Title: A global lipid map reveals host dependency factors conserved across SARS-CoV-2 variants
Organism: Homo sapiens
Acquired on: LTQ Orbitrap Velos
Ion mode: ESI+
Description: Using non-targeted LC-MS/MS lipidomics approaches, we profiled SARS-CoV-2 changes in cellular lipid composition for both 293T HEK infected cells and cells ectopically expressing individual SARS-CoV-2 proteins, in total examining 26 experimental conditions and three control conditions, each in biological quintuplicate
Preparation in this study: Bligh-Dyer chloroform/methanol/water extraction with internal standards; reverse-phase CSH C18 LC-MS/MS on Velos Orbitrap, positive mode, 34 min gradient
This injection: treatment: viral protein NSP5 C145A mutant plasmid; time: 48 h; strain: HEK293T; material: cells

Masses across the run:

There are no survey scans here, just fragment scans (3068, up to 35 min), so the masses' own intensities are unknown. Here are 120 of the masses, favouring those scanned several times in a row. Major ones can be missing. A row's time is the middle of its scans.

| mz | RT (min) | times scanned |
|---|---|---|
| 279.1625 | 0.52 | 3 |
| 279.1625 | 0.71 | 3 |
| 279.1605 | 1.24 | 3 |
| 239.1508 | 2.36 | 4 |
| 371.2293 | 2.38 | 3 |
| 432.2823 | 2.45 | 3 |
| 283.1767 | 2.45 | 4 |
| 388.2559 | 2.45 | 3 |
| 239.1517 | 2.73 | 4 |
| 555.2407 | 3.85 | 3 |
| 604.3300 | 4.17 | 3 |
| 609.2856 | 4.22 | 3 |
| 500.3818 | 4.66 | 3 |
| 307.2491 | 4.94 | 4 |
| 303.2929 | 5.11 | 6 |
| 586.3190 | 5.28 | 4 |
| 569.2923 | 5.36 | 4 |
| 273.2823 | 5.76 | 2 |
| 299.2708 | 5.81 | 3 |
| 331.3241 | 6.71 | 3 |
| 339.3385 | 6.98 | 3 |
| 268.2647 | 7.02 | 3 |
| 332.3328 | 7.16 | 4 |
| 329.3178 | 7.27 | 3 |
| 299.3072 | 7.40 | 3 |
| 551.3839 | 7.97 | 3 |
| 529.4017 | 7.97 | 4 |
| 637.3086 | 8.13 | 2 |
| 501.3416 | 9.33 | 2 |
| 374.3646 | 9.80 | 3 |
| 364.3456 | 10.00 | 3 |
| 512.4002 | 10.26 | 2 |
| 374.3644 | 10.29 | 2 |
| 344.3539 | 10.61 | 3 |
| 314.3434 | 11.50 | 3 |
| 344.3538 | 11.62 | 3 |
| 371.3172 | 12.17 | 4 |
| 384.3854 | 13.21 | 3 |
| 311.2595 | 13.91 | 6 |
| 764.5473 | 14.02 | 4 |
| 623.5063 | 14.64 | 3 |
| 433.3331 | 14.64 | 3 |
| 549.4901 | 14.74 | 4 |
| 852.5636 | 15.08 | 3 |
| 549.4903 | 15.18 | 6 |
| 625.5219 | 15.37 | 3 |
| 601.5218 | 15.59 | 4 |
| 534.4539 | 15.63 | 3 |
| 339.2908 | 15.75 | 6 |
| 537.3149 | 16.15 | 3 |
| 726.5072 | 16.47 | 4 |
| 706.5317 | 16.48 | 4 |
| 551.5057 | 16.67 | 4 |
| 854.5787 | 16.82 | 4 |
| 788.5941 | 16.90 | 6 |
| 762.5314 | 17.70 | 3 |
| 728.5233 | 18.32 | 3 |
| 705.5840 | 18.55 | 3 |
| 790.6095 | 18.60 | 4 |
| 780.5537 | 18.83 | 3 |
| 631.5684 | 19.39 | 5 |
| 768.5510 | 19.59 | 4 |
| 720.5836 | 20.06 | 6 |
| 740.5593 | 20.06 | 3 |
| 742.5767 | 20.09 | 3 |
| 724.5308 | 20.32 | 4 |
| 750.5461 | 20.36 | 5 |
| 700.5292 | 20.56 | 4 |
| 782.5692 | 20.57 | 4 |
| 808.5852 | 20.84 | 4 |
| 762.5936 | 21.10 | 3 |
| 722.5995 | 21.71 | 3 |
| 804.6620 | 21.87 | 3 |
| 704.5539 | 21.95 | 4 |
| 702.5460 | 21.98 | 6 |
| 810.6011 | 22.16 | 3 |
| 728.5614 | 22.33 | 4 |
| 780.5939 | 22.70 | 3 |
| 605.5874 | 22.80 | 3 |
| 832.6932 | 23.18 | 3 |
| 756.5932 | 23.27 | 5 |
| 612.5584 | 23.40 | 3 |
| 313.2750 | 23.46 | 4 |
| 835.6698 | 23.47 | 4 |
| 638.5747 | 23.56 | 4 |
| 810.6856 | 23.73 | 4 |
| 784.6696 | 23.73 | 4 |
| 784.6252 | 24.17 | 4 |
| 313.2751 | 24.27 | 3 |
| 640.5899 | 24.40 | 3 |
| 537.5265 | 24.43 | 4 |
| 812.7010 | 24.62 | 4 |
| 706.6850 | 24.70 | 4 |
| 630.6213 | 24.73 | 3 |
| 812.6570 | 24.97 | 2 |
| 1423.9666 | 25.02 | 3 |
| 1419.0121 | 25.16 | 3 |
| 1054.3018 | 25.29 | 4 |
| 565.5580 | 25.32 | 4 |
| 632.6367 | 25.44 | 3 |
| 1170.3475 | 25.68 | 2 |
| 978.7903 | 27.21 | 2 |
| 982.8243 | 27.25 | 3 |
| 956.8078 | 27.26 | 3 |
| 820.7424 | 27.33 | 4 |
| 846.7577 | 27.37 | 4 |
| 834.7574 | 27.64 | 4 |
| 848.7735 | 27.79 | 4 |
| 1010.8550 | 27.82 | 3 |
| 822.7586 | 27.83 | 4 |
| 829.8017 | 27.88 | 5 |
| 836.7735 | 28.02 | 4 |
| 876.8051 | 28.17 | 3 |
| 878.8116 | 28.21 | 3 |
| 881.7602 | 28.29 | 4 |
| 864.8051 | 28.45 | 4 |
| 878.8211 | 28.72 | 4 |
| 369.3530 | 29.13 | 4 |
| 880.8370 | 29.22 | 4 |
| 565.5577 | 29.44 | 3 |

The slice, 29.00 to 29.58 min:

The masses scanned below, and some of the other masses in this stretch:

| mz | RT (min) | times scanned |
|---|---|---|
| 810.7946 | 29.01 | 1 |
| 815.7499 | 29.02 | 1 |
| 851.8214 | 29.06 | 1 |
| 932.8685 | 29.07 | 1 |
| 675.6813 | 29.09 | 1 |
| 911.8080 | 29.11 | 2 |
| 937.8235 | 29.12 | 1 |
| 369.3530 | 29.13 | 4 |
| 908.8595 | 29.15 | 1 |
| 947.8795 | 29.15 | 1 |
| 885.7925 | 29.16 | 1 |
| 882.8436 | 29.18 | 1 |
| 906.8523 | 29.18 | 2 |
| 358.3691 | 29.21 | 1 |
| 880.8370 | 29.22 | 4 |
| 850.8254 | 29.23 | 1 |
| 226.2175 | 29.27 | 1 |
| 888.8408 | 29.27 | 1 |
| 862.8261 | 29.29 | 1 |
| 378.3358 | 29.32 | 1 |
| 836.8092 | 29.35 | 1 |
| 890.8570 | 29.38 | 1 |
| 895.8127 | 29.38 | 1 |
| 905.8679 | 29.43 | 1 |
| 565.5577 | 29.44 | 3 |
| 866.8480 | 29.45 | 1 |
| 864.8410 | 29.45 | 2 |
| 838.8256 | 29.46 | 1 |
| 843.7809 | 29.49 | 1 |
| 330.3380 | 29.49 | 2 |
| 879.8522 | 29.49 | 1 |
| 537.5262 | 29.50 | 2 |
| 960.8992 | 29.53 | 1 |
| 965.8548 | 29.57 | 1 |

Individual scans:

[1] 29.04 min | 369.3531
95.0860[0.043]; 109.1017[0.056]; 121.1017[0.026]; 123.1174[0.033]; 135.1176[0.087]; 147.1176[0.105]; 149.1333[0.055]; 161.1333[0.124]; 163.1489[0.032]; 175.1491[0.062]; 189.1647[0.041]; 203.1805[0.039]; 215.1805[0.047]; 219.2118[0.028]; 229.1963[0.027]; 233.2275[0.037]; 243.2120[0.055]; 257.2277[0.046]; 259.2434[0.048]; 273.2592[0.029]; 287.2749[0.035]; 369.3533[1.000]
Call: Ion formula C27H45+; adduct and structure open. Class: Steroids and steroid derivatives.
Annotated peaks:
- m/z 369.3533 precursor
- m/z 287.2749 C21H35+ (loss of C6H10)
- m/z 273.2592 C20H33+ (loss of C7H12)
- m/z 259.2434 C19H31+
- m/z 257.2277 C19H29+
- m/z 243.2120 C18H27+
- m/z 233.2275 C17H29+
- m/z 229.1963 C17H25+
- m/z 219.2118 C16H27+
- m/z 215.1805 C16H23+
- m/z 203.1805 C15H23+
- m/z 189.1647 C14H21+
- m/z 175.1491 C13H19+
- m/z 163.1489 C12H19+
- m/z 161.1333 C12H17+
- m/z 149.1333 C11H17+
- m/z 147.1176 C11H15+
- m/z 135.1176 C10H15+
- m/z 123.1174 C9H15+
- m/z 121.1017 C9H13+
- m/z 109.1017 C8H13+
- m/z 95.0860 C7H11+

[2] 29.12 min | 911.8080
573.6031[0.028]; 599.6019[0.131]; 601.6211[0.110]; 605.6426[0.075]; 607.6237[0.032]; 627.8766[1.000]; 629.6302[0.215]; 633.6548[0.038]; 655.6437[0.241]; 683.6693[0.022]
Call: Ion formula C57H108NaO6+; adduct and structure open. A better scan would help confirm this.

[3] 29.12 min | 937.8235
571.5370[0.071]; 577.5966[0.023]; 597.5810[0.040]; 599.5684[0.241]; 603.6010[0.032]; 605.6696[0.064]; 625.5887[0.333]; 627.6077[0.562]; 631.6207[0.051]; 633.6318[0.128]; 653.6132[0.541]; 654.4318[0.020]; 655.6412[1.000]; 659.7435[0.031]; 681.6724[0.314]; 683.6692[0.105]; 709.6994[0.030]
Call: Likely formula C59H110O6 ([M+Na]+, ion C59H110NaO6+). Class: Glycerolipids. A better scan would help confirm this.
Annotated peaks:
- m/z 683.6692 C45H88NaO2+
- m/z 653.6132 C41H81O5+
- m/z 627.6077 C41H80NaO2+

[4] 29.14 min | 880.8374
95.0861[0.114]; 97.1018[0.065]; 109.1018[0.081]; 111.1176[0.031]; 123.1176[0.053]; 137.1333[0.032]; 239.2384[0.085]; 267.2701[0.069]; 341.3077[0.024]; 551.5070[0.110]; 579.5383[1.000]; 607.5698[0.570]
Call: [M+NH4]+ of TG 52:0, C55H106O6 (rule-based lipid annotation). Only the total of carbons and double bonds is known.
Annotated peaks:
- m/z 607.5698 C39H75O4+
- m/z 579.5383 C37H71O4+
- m/z 551.5070 C35H67O4+
- m/z 267.2701 C18H35O+
- m/z 239.2384 C16H31O+
- m/z 123.1176 C9H15+
- m/z 109.1018 C8H13+
- m/z 97.1018 C7H13+
- m/z 95.0861 C7H11+

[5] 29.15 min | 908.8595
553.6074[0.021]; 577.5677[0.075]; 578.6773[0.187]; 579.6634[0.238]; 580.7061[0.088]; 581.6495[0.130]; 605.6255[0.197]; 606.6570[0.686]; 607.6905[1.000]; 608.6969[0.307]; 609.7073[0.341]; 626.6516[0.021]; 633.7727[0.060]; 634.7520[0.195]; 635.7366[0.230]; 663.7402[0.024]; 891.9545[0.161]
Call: Tentative composition C57H112NO6+. What was isolated is the M+2 isotope of that ion.

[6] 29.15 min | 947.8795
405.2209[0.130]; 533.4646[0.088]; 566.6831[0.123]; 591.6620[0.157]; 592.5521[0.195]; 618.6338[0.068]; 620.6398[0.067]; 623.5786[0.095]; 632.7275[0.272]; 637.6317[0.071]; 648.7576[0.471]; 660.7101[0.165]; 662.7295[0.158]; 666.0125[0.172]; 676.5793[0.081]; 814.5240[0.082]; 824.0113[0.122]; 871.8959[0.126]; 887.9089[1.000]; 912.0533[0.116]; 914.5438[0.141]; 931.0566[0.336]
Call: Tentative composition C59H115N2O6+. Another ion of the same compound would help confirm this.

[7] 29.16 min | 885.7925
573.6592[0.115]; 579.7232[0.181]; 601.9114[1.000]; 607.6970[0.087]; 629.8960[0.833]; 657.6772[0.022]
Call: Comes out with scan 4, and the two masses fit one molecule, C55H106O6, as [M+NH4]+ there and [M+Na]+ here. The ion is then C55H106NaO6+.

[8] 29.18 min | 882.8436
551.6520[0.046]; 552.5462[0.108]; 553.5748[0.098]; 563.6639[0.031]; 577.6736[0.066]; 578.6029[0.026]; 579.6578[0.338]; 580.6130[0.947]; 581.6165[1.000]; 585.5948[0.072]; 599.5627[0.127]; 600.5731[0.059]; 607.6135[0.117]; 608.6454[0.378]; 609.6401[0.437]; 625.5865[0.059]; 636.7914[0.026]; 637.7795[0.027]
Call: Tentative composition C55H110NO6+. What was isolated is the M+2 isotope of that ion.

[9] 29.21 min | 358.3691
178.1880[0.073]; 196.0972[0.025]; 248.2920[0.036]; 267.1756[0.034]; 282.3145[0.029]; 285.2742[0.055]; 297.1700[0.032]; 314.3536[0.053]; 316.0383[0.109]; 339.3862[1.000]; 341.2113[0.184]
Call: Tentative composition C22H48NO2+. Some main peaks are unassigned, so the spectrum may be mixed.

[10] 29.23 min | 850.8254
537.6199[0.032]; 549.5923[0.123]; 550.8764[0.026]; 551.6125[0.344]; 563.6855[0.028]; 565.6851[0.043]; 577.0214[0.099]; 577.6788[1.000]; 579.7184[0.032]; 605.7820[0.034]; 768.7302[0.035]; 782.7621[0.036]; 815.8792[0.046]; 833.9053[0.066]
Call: Tentative composition C54H108NO5+.

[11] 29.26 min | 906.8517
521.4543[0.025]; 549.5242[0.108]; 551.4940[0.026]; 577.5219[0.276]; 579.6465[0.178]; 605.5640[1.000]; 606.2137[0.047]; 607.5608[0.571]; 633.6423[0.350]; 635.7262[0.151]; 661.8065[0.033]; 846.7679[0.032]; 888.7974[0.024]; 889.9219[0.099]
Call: Ion formula C57H112NO6+; adduct and structure open.

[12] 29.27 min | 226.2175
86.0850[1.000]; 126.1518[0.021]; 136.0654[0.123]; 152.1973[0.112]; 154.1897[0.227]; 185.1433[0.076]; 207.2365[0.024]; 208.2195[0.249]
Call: Tentative composition C14H28NO+. A better scan would help confirm this. Some main peaks are unassigned, so the spectrum may be mixed.

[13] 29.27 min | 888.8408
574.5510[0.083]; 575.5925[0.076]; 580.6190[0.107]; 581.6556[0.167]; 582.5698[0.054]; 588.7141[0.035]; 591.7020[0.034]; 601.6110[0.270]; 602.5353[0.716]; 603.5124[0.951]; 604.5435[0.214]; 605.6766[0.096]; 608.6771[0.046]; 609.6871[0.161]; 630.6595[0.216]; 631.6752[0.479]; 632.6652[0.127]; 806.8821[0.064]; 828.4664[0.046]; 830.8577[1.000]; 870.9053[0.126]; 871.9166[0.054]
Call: Tentative composition C57H110NO5+. A better scan would help confirm this.

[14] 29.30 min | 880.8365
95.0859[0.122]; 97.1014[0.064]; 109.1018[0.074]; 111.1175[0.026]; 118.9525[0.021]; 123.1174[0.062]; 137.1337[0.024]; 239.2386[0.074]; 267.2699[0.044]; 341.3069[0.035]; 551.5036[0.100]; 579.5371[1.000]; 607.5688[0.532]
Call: Lipid: TG 52:0 (C55H106O6, [M+NH4]+).
Annotated peaks:
- m/z 607.5688 C39H75O4+
- m/z 579.5371 C37H71O4+
- m/z 267.2699 C18H35O+
- m/z 239.2386 C16H31O+
- m/z 123.1174 C9H15+
- m/z 109.1018 C8H13+
- m/z 97.1014 C7H13+
- m/z 95.0859 C7H11+

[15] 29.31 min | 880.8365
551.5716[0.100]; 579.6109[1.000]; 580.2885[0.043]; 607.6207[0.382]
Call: Tentative composition C55H110NO6+.
Annotated peaks:
- m/z 579.6109 C39H79O2+

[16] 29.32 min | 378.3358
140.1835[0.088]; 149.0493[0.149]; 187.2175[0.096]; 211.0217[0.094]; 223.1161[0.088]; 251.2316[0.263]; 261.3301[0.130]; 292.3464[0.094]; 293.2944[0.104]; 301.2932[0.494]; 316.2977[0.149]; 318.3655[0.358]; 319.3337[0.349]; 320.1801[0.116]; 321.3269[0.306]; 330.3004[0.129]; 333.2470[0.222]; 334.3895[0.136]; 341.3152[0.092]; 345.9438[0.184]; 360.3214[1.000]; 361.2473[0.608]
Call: Ion formula C22H45NNaO2+; adduct and structure open. Another ion of the same compound would help confirm this. Some main peaks are unassigned, so the spectrum may be mixed.

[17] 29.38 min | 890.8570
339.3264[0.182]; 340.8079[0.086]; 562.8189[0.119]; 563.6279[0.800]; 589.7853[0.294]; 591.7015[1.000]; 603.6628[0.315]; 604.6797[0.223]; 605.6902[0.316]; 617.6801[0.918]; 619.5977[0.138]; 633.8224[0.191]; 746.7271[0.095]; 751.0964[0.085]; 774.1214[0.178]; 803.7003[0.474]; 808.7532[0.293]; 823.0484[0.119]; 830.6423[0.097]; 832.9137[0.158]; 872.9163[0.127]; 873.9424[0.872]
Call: Tentative composition C57H112NO5+.

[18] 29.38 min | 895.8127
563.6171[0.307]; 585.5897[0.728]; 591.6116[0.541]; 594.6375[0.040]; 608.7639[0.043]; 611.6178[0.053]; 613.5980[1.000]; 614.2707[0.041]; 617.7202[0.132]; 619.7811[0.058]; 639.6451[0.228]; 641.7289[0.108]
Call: Tentative composition C57H108NaO5+. Another ion of the same compound would help confirm this.

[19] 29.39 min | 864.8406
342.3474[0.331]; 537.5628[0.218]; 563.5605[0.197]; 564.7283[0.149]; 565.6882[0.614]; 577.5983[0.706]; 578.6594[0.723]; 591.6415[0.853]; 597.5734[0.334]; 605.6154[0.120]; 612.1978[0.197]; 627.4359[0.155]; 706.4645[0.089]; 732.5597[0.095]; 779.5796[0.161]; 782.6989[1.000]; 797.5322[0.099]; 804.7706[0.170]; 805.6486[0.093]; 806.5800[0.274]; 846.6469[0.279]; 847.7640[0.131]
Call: Tentative composition C55H110NO5+. A better scan would help confirm this.

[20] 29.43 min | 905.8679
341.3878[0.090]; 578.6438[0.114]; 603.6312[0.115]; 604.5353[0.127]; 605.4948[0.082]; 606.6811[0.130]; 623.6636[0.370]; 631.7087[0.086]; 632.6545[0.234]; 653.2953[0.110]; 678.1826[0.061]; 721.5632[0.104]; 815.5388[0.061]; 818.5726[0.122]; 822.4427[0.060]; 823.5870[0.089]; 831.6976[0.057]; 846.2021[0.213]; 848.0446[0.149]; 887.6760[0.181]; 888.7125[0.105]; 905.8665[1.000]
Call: Tentative composition C57H113N2O5+. Another ion of the same compound would help confirm this.

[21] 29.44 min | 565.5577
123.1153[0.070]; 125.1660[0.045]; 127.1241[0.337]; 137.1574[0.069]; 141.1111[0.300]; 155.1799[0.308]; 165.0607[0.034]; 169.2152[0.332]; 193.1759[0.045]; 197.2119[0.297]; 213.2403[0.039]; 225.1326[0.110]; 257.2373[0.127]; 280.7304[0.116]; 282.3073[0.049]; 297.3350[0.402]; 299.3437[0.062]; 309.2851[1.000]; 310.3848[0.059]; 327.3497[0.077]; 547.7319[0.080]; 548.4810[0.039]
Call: Small ions: 155.1799 C11H23+, 127.1241 C7H15N2+.

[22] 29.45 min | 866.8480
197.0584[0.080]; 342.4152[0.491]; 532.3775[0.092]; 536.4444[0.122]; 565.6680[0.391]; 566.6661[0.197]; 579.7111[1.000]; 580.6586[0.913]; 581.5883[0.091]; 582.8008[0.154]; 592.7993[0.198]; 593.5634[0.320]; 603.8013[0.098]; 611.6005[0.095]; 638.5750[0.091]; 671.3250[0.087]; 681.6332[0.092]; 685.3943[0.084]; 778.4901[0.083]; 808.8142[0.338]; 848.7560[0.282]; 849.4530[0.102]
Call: Tentative composition C55H110NO5+. What was isolated is the M+2 isotope of that ion.

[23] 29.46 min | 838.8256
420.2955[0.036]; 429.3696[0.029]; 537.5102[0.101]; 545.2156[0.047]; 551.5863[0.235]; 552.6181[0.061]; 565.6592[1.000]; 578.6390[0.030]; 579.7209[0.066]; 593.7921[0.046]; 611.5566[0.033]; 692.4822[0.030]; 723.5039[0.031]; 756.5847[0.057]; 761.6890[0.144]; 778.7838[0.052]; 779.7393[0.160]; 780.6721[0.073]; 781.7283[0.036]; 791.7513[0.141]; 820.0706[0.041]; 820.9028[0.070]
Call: Tentative composition C53H108NO5+. A better scan would help confirm this.

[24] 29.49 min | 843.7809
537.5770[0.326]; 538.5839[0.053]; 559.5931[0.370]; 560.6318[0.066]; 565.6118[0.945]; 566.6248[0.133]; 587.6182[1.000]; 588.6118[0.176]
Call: Tentative composition C53H104NaO5+. Another ion of the same compound would help confirm this.

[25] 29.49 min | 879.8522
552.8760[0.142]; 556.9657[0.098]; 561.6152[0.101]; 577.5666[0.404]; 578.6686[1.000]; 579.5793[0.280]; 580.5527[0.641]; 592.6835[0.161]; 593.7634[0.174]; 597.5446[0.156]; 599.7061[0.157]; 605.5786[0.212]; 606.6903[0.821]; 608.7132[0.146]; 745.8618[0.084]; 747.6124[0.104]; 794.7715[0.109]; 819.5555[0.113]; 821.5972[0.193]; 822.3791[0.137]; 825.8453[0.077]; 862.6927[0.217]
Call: Tentative composition C55H111N2O5+. Another ion of the same compound would help confirm this.

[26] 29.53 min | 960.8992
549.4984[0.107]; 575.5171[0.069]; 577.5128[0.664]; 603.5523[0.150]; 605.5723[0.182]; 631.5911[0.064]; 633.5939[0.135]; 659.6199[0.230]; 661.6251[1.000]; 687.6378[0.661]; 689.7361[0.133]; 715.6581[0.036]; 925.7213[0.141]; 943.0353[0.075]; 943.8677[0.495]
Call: Ion formula C61H118NO6+; adduct and structure open. A better scan would help confirm this.

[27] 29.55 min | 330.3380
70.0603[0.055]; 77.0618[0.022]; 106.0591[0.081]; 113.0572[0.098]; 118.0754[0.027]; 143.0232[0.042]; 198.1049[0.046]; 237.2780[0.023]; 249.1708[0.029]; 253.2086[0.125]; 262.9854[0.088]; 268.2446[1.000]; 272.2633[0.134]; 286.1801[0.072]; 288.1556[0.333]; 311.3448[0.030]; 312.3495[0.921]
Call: Tentative composition C20H44NO2+. Some main peaks are unassigned, so the spectrum may be mixed.

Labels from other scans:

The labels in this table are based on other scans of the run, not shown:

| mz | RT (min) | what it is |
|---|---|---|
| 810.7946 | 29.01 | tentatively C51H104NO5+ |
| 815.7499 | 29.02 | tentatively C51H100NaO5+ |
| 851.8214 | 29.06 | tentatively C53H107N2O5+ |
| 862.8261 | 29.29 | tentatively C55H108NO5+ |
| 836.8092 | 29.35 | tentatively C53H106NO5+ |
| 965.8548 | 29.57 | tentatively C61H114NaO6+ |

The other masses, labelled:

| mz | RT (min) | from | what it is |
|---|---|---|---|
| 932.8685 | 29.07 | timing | probably [M+NH4]+ of the molecule that gives 937.8235 (C59H110O6) |
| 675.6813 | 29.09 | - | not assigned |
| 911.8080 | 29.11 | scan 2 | probably C57H108NaO6+ |
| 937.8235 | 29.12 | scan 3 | probably C59H110O6 [M+Na]+ |
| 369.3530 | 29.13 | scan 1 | C27H45+ |
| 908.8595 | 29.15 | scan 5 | perhaps an isotope peak of C57H112NO6+ |
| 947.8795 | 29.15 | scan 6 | tentatively C59H115N2O6+ |
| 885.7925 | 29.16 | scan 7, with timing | probably [M+Na]+ of the molecule that gives 880.8370 (TG 52:0) |
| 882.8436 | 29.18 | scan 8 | perhaps an isotope peak of C55H110NO6+ |
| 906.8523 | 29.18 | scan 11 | probably C57H112NO6+ |
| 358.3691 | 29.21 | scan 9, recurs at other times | tentatively C22H48NO2+ (the spectrum may be mixed) (perhaps background, or a peak's tail) |
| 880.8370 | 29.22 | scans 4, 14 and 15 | TG 52:0, C55H106O6 [M+NH4]+ |
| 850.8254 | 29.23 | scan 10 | tentatively C54H108NO5+ |
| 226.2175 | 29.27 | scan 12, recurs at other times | tentatively C14H28NO+ (the spectrum may be mixed) (perhaps background, or a peak's tail) |
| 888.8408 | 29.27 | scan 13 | tentatively C57H110NO5+ |
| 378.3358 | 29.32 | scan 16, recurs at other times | probably C22H45NNaO2+ (the spectrum may be mixed) (perhaps background, or a peak's tail) |
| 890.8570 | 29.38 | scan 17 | tentatively C57H112NO5+ |
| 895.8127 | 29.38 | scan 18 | tentatively C57H108NaO5+ |
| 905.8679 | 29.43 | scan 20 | tentatively C57H113N2O5+ |
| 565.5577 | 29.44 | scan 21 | not assigned |
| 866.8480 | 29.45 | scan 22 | perhaps an isotope peak of C55H110NO5+ |
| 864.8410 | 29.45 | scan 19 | tentatively C55H110NO5+ |
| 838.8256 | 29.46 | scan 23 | tentatively C53H108NO5+ |
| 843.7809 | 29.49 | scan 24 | tentatively C53H104NaO5+ |
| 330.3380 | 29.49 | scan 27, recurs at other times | tentatively C20H44NO2+ (the spectrum may be mixed) (perhaps background, or a peak's tail) |
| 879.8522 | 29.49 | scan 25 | tentatively C55H111N2O5+ |
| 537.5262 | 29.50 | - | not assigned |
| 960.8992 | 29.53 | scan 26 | probably C61H118NO6+ |

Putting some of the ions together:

- At 29.12 min, 2 masses probably come from one molecule, C59H110O6: 937.8235 [M+Na]+ and 932.8685 [M+NH4]+.
- At 29.22 min, 2 masses probably come from one molecule, TG 52:0 (C55H106O6): 880.8370 [M+NH4]+ and 885.7925 [M+Na]+.